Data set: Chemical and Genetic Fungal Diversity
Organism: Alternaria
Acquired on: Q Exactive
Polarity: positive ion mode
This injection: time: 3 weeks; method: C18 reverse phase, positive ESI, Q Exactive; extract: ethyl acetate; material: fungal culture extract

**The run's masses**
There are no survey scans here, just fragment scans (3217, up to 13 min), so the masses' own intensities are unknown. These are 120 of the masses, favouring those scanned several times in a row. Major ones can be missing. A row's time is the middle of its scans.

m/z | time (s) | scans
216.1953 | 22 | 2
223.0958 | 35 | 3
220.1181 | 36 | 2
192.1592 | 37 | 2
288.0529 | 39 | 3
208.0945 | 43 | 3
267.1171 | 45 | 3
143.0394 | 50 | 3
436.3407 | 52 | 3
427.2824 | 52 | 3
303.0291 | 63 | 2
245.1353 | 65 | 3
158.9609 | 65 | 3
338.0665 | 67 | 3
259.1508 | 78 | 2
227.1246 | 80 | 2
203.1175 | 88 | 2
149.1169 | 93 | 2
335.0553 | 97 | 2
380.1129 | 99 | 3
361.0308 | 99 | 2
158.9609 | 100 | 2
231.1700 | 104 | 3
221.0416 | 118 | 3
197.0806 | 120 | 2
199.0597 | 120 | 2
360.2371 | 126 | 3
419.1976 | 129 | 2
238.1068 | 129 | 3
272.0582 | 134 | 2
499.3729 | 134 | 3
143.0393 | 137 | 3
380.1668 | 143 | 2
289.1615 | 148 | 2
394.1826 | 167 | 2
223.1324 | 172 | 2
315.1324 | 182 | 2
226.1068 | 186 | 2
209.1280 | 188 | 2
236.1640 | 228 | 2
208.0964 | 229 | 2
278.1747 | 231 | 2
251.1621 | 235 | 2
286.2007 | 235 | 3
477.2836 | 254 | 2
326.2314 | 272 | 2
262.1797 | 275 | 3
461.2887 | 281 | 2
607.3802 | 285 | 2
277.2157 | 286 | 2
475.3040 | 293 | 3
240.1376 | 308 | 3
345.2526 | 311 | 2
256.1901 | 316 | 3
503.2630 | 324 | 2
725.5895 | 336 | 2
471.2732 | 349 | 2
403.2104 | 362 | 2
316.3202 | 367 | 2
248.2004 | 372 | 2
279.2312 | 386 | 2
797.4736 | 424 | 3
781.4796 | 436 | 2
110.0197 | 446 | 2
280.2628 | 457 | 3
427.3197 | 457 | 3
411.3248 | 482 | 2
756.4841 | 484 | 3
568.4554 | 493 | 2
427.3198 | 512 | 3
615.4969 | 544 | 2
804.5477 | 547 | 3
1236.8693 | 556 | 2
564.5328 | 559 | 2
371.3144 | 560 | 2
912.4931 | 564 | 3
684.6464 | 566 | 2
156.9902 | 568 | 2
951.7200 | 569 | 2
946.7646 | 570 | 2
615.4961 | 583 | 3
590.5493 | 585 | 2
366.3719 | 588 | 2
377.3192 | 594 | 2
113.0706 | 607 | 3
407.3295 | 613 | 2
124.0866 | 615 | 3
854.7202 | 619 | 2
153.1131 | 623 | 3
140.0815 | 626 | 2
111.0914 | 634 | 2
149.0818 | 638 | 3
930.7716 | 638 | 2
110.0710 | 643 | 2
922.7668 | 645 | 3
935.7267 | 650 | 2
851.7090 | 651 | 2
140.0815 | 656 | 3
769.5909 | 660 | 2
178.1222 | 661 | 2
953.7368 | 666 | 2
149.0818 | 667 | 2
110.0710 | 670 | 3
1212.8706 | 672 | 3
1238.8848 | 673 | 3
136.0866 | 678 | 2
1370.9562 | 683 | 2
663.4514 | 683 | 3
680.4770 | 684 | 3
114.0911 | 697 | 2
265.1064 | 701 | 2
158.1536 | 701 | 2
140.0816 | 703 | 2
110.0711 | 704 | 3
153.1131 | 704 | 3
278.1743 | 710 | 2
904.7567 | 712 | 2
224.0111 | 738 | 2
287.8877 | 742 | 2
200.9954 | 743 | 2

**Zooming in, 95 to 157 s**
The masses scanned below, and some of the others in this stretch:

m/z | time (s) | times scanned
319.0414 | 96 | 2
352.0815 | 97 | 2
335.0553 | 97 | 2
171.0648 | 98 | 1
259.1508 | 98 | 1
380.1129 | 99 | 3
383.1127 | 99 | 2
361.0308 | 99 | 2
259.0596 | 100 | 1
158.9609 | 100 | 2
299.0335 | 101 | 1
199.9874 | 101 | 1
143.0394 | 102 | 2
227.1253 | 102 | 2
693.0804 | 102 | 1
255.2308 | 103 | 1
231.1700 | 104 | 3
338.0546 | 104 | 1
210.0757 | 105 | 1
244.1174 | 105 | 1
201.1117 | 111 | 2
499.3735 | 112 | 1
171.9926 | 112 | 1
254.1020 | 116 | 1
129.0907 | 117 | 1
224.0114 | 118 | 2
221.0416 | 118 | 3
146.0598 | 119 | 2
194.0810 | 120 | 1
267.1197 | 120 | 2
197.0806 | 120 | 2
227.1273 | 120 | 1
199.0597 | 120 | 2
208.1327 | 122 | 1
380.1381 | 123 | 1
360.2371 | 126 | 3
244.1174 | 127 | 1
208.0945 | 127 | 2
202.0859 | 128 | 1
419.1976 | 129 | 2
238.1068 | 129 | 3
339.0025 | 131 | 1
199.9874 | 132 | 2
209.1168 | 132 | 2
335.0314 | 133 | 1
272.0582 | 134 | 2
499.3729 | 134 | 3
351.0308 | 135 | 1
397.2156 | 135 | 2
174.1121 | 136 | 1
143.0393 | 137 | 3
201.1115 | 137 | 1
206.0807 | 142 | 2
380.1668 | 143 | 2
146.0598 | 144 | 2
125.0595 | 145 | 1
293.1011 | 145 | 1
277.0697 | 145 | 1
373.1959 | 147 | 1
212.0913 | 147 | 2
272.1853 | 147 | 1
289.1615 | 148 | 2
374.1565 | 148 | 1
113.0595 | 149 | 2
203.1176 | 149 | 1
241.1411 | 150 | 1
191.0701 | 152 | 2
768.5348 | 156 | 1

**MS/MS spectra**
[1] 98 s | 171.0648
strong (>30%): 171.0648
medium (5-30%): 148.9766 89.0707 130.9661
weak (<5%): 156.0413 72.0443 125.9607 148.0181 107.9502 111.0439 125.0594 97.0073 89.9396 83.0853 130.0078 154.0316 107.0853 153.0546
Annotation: Best ion formula, uncertain: C8H11O4+.

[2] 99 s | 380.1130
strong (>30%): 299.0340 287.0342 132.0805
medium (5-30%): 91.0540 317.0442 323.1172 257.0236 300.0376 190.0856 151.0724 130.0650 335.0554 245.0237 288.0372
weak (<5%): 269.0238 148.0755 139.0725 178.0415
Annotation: Low-mass fragments fit 132.0805 C9H10N+, 130.0650 C9H8N+, 91.0540 C7H7+. Possible markers: 91.0540 (benzyl or tropylium). Tentative formulas, best first: C16H23NNaO6S+ 0.12.

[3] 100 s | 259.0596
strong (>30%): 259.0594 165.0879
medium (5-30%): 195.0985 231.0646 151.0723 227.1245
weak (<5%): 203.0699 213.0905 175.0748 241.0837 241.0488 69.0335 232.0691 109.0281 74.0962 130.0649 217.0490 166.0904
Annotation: Composition C14H11O5+; not identified further. This scan alone may not settle the call.

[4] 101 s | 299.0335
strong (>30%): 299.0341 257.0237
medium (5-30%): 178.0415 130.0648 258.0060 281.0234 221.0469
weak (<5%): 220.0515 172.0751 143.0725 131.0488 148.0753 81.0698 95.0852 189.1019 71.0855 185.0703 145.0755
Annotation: C13H13Cl2N2O2+; most likely C13H12Cl2N2O2 as [M+H]+. No structure assigned. Confidence 0.85.
Peak assignments: m/z 71.0855 C5H11+; m/z 81.0698 C6H9+; m/z 95.0852 C7H11+; m/z 130.0648 C9H8N+; m/z 131.0488 C9H7O+; m/z 145.0755 C9H9N2+; m/z 148.0753 C9H10NO+; m/z 172.0751 C11H10NO+; m/z 178.0415 C10H9ClN+; m/z 185.0703 C11H9N2O+; m/z 189.1019 C11H13N2O+; m/z 220.0515 C12H11ClNO+ (loss of CH2ClNO); m/z 221.0469 C11H10ClN2O+ (loss of C2H3ClO); m/z 257.0237 C11H11Cl2N2O+ (loss of C2H2O); m/z 281.0234 C13H11Cl2N2O+ (loss of H2O); m/z 299.0341 precursor

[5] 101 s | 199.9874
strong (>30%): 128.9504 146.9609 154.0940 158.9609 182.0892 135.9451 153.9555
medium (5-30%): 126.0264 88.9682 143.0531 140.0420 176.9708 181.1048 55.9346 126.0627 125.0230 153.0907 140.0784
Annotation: Probably not a sample metabolite as such: iron adduct ion, FeC5H8N2O3+. This scan alone may not settle the call. Confidence 0.93.

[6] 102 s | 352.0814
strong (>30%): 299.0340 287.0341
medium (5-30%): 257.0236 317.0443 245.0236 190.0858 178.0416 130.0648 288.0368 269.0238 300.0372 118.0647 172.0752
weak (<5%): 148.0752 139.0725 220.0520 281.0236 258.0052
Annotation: [M+NH4]+ of C13H16Cl2N2O4; best candidate, uncertain: CC(=O)Nc1ccc(C(O)C(CO)NC(=O)C(Cl)Cl)cc1. Confidence 0.67.
Chance of each structure for C13H16Cl2N2O4 [M+NH4]+: 67% CC(=O)Nc1ccc(C(O)C(CO)NC(=O)C(Cl)Cl)cc1; 3% CC(=O)Nc1cccc(C(O)C(CO)NC(=O)C(Cl)Cl)c1 (in silico); 30% other
Peak assignments: m/z 118.0647 C8H8N+; m/z 130.0648 C9H8N+; m/z 148.0752 C9H10NO+; m/z 172.0752 C11H10NO+; m/z 178.0416 C10H9ClN+; m/z 190.0858 C11H12NO2+; m/z 245.0236 C10H11Cl2N2O+; m/z 257.0236 C11H11Cl2N2O+; m/z 269.0238 C12H11Cl2N2O+; m/z 287.0341 C12H13Cl2N2O2+; m/z 299.0340 C13H13Cl2N2O2+ (loss of 2 H2O + NH3); m/z 317.0443 C13H15Cl2N2O3+ (loss of H2O + NH3)

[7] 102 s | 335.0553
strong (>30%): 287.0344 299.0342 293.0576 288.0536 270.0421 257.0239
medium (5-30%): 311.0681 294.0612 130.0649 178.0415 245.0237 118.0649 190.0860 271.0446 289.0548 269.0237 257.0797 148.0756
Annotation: Elutes with scan 6, and together they fit one molecule, C13H16Cl2N2O4, as [M+NH4]+ there and [M+H]+ here. That would make the ion C13H17Cl2N2O4+.
Chance of each structure for C13H16Cl2N2O4 [M+H]+: 50% CC(=O)Nc1ccc(C(O)C(CO)NC(=O)C(Cl)Cl)cc1; 50% other
Peak assignments: m/z 118.0649 C8H8N+; m/z 130.0649 C9H8N+; m/z 148.0756 C9H10NO+; m/z 178.0415 C10H9ClN+; m/z 190.0860 C11H12NO2+; m/z 245.0237 C10H11Cl2N2O+ (loss of C3H6O3); m/z 257.0239 C11H11Cl2N2O+ (loss of C2H6O3); m/z 269.0237 C12H11Cl2N2O+; m/z 287.0344 C12H13Cl2N2O2+ (loss of CH4O2); m/z 293.0576 C12H17Cl2NO3+•; m/z 299.0342 C13H13Cl2N2O2+ (loss of 2 H2O)

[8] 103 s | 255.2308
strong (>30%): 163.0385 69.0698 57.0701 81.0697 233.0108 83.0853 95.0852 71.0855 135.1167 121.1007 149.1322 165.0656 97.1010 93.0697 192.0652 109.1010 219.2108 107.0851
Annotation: Precursor loses 2 H2O to 219.2108. Low-mass fragments fit 109.1010 C8H13+, 97.1010 C7H13+, 95.0852 C7H11+, 83.0853 C6H11+, 81.0697 C6H9+, 71.0855 C5H11+, 69.0698 C5H9+, 57.0701 C4H9+.

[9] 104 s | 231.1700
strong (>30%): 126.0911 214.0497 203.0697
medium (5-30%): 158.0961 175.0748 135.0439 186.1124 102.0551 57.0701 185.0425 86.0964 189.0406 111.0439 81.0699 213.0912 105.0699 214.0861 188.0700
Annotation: Best ion formula, uncertain: C11H23N2O3+. This scan alone may not settle the call.

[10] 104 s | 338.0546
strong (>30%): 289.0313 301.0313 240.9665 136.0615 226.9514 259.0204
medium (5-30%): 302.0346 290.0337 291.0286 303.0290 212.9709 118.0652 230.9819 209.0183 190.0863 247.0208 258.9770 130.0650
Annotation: Reads as inorganic or metal-containing ion. This scan alone may not settle the call. Confidence 0.78.

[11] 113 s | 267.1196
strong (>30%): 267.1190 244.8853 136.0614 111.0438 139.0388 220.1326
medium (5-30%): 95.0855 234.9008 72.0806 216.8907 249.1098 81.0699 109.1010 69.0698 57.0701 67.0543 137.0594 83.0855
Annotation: C12H20NaO5+; most likely C12H20O5 as [M+Na]+. No structure assigned. This scan alone may not settle the call. Confidence 0.75.
Peak assignments: m/z 57.0701 C4H9+; m/z 67.0543 C5H7+; m/z 69.0698 C5H9+; m/z 81.0699 C6H9+; m/z 83.0855 C6H11+; m/z 95.0855 C7H11+; m/z 109.1010 C8H13+; m/z 111.0438 C6H7O2+; m/z 137.0594 C8H9O2+; m/z 139.0388 C7H7O3+; m/z 249.1098 C12H18NaO4+ (loss of H2O); m/z 267.1190 precursor

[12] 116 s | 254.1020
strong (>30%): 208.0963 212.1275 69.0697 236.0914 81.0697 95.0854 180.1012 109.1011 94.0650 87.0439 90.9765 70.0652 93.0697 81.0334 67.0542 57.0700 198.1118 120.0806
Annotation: C12H16NO5+; most likely C12H15NO5 as [M+H]+. No structure assigned. Confidence 0.84.
Peak assignments: m/z 57.0700 C4H9+; m/z 67.0542 C5H7+; m/z 69.0697 C5H9+; m/z 70.0652 C4H8N+; m/z 81.0334 C5H5O+; m/z 81.0697 C6H9+; m/z 87.0439 C4H7O2+; m/z 93.0697 C7H9+; m/z 94.0650 C6H8N+; m/z 95.0854 C7H11+; m/z 109.1011 C8H13+; m/z 120.0806 C8H10N+; m/z 180.1012 C10H14NO2+ (loss of C2H2O3); m/z 198.1118 C10H16NO3+ (loss of C2O2); m/z 208.0963 C11H14NO3+ (loss of CH2O2); m/z 236.0914 C12H14NO4+ (loss of H2O)

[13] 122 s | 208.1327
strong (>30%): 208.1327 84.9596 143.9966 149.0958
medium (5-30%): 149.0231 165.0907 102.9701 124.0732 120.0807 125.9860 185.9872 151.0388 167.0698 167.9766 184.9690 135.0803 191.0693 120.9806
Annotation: Best ion formula, uncertain: C12H18NO2+. Some main peaks are unassigned, so the spectrum may be mixed.

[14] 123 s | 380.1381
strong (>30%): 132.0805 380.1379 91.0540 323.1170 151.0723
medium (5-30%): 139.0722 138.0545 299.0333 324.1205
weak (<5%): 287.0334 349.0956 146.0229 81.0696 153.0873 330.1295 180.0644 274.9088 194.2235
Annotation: [M+H]+ of C24H17N3O2; best candidate, uncertain: Benzomalvin B, CN1C(=O)c2ccccc2-n2c(nc3ccccc3c2=O)C1=Cc1ccccc1. Confidence 0.69. Likely class: Pyrimidodiazepines.
Chance of each structure for C24H17N3O2 [M+H]+: 69% Benzomalvin B, CN1C(=O)c2ccccc2-n2c(nc3ccccc3c2=O)C1=Cc1ccccc1; 31% other
Peak assignments: m/z 91.0540 C7H7+; m/z 132.0805 C9H10N+; m/z 138.0545 C7H8NO2+; m/z 323.1170 C22H15N2O+ (loss of C2H3NO); m/z 380.1379 precursor

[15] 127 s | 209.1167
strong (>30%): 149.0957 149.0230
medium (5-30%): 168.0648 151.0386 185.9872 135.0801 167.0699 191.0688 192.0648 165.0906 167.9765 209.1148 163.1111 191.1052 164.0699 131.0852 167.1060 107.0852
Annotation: Precursor loses H2O to 191.1052, C3H6 to 167.0699, CH2O2 to 163.1111, C2H4O2 to 149.0957. Low-mass fragments fit 163.1111 C11H15O+, 149.0957 C10H13O+, 135.0801 C9H11O+, 131.0852 C10H11+, 107.0852 C8H11+.

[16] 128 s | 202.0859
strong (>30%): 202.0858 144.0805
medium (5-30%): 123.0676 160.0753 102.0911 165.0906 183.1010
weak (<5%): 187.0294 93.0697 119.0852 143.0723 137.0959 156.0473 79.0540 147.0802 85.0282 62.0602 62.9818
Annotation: Best ion formula, uncertain: C12H12NO2+. Confidence 0.81.
Peak assignments: m/z 79.0540 C6H7+; m/z 85.0282 C4H5O2+; m/z 93.0697 C7H9+; m/z 119.0852 C9H11+ (loss of C3HNO2); m/z 123.0676 C7H9NO+•; m/z 144.0805 C10H10N+ (loss of C2H2O2); m/z 147.0802 C10H11O+ (loss of C2HNO); m/z 160.0753 C10H10NO+ (loss of C2H2O); m/z 202.0858 precursor

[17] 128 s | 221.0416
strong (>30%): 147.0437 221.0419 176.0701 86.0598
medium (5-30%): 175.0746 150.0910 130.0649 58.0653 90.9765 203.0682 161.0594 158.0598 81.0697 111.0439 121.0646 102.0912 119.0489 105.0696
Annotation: Best ion formula, uncertain: C9H10NaO5+. This scan alone may not settle the call.

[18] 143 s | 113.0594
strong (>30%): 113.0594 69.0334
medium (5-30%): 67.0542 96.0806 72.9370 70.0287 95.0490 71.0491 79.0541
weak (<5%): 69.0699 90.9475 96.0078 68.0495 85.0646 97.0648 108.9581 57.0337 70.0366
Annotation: Composition C6H9O2+; not identified further. Confidence 1.00.
Chance of each structure for C6H10O3 [M+H-H2O]+: 14% (Hydroxyethyl)methacrylate, C=C(C)C(=O)OCCO; 86% other
Peak assignments: m/z 67.0542 C5H7+ (loss of CH2O2); m/z 69.0334 C4H5O+ (loss of C2H4O); m/z 69.0699 C5H9+ (loss of CO2); m/z 71.0491 C4H7O+ (loss of C2H2O); m/z 85.0646 C5H9O+ (loss of CO); m/z 95.0490 C6H7O+ (loss of H2O); m/z 113.0594 precursor

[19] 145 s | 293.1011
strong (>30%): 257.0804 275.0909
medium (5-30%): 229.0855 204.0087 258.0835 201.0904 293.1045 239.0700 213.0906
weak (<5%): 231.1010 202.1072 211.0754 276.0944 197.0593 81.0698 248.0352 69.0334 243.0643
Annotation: Level 3: C15H16O6 | [M+H]+ | Altenuene or isomer | COc1cc(O)c2c(c1)C1=CC(O)C(O)CC1(C)OC2=O.
Peak assignments: m/z 69.0334 C4H5O+; m/z 197.0593 C13H9O2+; m/z 201.0904 C13H13O2+ (loss of C2H4O4); m/z 211.0754 C14H11O2+; m/z 213.0906 C14H13O2+ (loss of CH4O4); m/z 229.0855 C14H13O3+ (loss of CH2O2 + H2O); m/z 231.1010 C14H15O3+ (loss of CH2O3); m/z 239.0700 C15H11O3+ (loss of 3 H2O); m/z 257.0804 C15H13O4+ (loss of 2 H2O); m/z 275.0909 C15H15O5+ (loss of H2O); m/z 293.1045 precursor

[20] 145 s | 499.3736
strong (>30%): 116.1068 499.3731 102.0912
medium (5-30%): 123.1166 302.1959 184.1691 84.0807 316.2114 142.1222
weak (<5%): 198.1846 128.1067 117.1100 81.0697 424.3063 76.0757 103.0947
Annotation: C27H51N2O6+; most likely C27H50N2O6 as [M+H]+. No structure assigned. Confidence 0.97.
Peak assignments: m/z 84.0807 C5H10N+; m/z 102.0912 C5H12NO+; m/z 116.1068 C6H14NO+; m/z 123.1166 C9H15+; m/z 128.1067 C7H14NO+; m/z 142.1222 C8H16NO+; m/z 184.1691 C11H22NO+; m/z 198.1846 C12H24NO+; m/z 302.1959 C15H28NO5+; m/z 316.2114 C16H30NO5+; m/z 499.3731 precursor

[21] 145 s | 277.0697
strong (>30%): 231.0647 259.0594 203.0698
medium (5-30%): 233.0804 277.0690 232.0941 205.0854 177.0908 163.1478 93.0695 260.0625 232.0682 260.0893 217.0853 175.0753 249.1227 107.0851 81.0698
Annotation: C14H13O6+; most likely C14H12O6 as [M+H]+. No structure assigned. Confidence 0.94.
Peak assignments: m/z 81.0698 C6H9+; m/z 93.0695 C7H9+; m/z 175.0753 C11H11O2+; m/z 177.0908 C11H13O2+ (loss of C3O4); m/z 203.0698 C12H11O3+ (loss of C2H2O3); m/z 205.0854 C12H13O3+ (loss of C2O3); m/z 231.0647 C13H11O4+ (loss of CH2O2); m/z 233.0804 C13H13O4+ (loss of CO2); m/z 259.0594 C14H11O5+ (loss of H2O); m/z 277.0690 precursor

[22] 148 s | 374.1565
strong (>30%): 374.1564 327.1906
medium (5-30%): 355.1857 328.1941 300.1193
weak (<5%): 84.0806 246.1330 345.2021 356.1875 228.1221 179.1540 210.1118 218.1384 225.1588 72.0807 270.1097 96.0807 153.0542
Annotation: Best ion formula, uncertain: C18H25NNaO6+. This scan alone may not settle the call.

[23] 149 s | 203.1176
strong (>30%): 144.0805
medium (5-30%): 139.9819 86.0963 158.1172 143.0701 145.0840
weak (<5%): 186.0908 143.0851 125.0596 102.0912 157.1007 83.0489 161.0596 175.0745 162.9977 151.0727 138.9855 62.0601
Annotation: C12H15N2O+; most likely C12H14N2O as [M+H]+. No structure assigned. Confidence 0.92.
Chance of each structure for C12H14N2O [M+H]+: 19% N-Acetyltryptamine, CC(=O)NCCc1c[nH]c2ccccc12; 81% other
Peak assignments: m/z 144.0805 C10H10N+ (loss of C2H5NO)

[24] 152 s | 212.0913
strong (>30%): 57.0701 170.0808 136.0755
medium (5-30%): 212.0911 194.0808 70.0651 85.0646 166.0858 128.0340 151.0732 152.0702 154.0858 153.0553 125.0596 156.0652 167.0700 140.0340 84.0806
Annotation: C10H14NO4+; most likely C10H13NO4 as [M+H]+. No structure assigned. Confidence 0.74.
Peak assignments: m/z 57.0701 C4H9+; m/z 70.0651 C4H8N+; m/z 84.0806 C5H10N+; m/z 85.0646 C5H9O+; m/z 125.0596 C7H9O2+ (loss of C3H5NO2); m/z 128.0340 C5H6NO3+ (loss of C5H8O); m/z 136.0755 C8H10NO+ (loss of C2H4O3); m/z 140.0340 C6H6NO3+ (loss of C4H8O); m/z 152.0702 C8H10NO2+ (loss of C2H4O2); m/z 153.0553 C8H9O3+ (loss of C2H5NO); m/z 154.0858 C8H12NO2+ (loss of C2H2O2); m/z 156.0652 C7H10NO3+ (loss of C3H4O); m/z 166.0858 C9H12NO2+ (loss of CH2O2); m/z 167.0700 C9H11O3+ (loss of CH3NO); m/z 170.0808 C8H12NO3+ (loss of C2H2O); m/z 194.0808 C10H12NO3+ (loss of H2O); m/z 212.0911 precursor

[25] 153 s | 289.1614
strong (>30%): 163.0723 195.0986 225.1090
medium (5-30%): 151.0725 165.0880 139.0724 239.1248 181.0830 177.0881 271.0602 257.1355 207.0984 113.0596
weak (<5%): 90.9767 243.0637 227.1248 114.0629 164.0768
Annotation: Best ion formula, uncertain: C10H21N6O4+. Confidence 0.81.
Peak assignments: m/z 113.0596 C6H9O2+; m/z 177.0881 C7H9N6+; m/z 195.0986 C7H11N6O+; m/z 207.0984 C8H11N6O+; m/z 225.1090 C8H13N6O2+; m/z 239.1248 C9H15N6O2+; m/z 257.1355 C9H17N6O3+ (loss of CH4O)

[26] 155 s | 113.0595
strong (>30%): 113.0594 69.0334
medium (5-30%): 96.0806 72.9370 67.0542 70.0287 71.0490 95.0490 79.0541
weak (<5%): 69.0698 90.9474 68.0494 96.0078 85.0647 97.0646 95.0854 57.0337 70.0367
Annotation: Composition C6H9O2+; not identified further. Confidence 1.00.
Chance of each structure for C6H10O3 [M+H-H2O]+: 14% (Hydroxyethyl)methacrylate, C=C(C)C(=O)OCCO; 86% other
Peak assignments: m/z 67.0542 C5H7+ (loss of CH2O2); m/z 69.0334 C4H5O+ (loss of C2H4O); m/z 69.0698 C5H9+ (loss of CO2); m/z 71.0490 C4H7O+ (loss of C2H2O); m/z 95.0490 C6H7O+ (loss of H2O); m/z 113.0594 precursor

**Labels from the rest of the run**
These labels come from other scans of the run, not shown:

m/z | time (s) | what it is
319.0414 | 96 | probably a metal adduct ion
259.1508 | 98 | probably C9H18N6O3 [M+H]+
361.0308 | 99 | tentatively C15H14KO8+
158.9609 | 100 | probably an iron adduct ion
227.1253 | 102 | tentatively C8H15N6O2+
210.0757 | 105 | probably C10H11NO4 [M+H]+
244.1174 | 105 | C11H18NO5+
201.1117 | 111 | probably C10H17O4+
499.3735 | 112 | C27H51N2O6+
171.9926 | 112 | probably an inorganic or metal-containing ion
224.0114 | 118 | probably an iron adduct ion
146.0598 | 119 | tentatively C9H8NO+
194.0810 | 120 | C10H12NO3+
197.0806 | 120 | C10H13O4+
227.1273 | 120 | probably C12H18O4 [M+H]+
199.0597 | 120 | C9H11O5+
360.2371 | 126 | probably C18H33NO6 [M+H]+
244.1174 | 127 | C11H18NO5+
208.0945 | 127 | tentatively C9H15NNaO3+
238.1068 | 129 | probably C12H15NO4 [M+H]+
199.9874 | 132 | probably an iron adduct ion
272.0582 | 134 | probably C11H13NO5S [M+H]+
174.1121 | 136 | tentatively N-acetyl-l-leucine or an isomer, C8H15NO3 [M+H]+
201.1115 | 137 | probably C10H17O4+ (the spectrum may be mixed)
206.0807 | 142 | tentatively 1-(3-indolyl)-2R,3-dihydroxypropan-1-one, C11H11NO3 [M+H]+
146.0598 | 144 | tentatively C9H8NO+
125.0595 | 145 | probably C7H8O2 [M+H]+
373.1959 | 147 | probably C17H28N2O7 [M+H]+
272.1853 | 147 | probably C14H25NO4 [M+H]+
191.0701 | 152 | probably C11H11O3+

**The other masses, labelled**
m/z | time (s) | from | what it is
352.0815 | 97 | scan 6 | tentatively CC(=O)Nc1ccc(C(O)C(CO)NC(=O)C(Cl)Cl)cc1, C13H16Cl2N2O4 [M+NH4]+
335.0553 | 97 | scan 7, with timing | probably [M+H]+ of the molecule that gives 352.0815 (tentatively CC(=O)Nc1ccc(C(O)C(CO)NC(=O)C(Cl)Cl)cc1)
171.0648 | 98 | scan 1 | tentatively C8H11O4+
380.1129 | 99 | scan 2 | no label
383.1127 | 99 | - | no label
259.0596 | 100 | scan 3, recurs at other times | probably C14H11O5+ (perhaps background, or a peak's tail)
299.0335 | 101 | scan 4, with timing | probably [M+H-2H2O]+ of the molecule that gives 352.0815 (tentatively CC(=O)Nc1ccc(C(O)C(CO)NC(=O)C(Cl)Cl)cc1)
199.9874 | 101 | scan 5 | probably an iron adduct ion
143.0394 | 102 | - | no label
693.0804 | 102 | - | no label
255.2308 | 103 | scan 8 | no label
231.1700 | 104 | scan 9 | tentatively C11H23N2O3+
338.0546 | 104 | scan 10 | probably an inorganic or metal-containing ion
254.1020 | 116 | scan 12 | probably C12H15NO5 [M+H]+
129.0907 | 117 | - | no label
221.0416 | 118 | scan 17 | tentatively C9H10NaO5+
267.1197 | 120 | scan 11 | probably C12H20O5 [M+Na]+
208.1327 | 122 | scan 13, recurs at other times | tentatively C12H18NO2+ (the spectrum may be mixed) (perhaps background, or a peak's tail)
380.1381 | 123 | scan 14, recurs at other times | tentatively Benzomalvin B, C24H17N3O2 [M+H]+ (perhaps background, or a peak's tail)
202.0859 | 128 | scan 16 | tentatively C12H12NO2+
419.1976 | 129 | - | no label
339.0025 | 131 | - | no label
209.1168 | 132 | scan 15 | no label
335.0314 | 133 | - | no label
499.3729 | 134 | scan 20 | probably C27H50N2O6 [M+H]+
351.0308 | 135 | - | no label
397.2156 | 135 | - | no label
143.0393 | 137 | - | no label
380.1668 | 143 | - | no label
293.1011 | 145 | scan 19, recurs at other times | tentatively Altenuene or an isomer, C15H16O6 [M+H]+ (perhaps background, or a peak's tail)
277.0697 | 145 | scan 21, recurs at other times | probably C14H12O6 [M+H]+ (perhaps background, or a peak's tail)
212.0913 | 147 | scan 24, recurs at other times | probably C10H13NO4 [M+H]+ (perhaps background, or a peak's tail)
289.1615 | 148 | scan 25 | tentatively C10H21N6O4+
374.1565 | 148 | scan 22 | tentatively C18H25NNaO6+
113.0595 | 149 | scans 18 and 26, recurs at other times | C6H9O2+ (perhaps background, or a peak's tail)
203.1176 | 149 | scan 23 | probably C12H14N2O [M+H]+
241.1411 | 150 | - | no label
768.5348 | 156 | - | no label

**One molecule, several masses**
- At 97 s, 3 masses probably come from one molecule, tentatively CC(=O)Nc1ccc(C(O)C(CO)NC(=O)C(Cl)Cl)cc1 (C13H16Cl2N2O4): 352.0815 [M+NH4]+, 335.0553 [M+H]+ and 299.0335 [M+H-2H2O]+.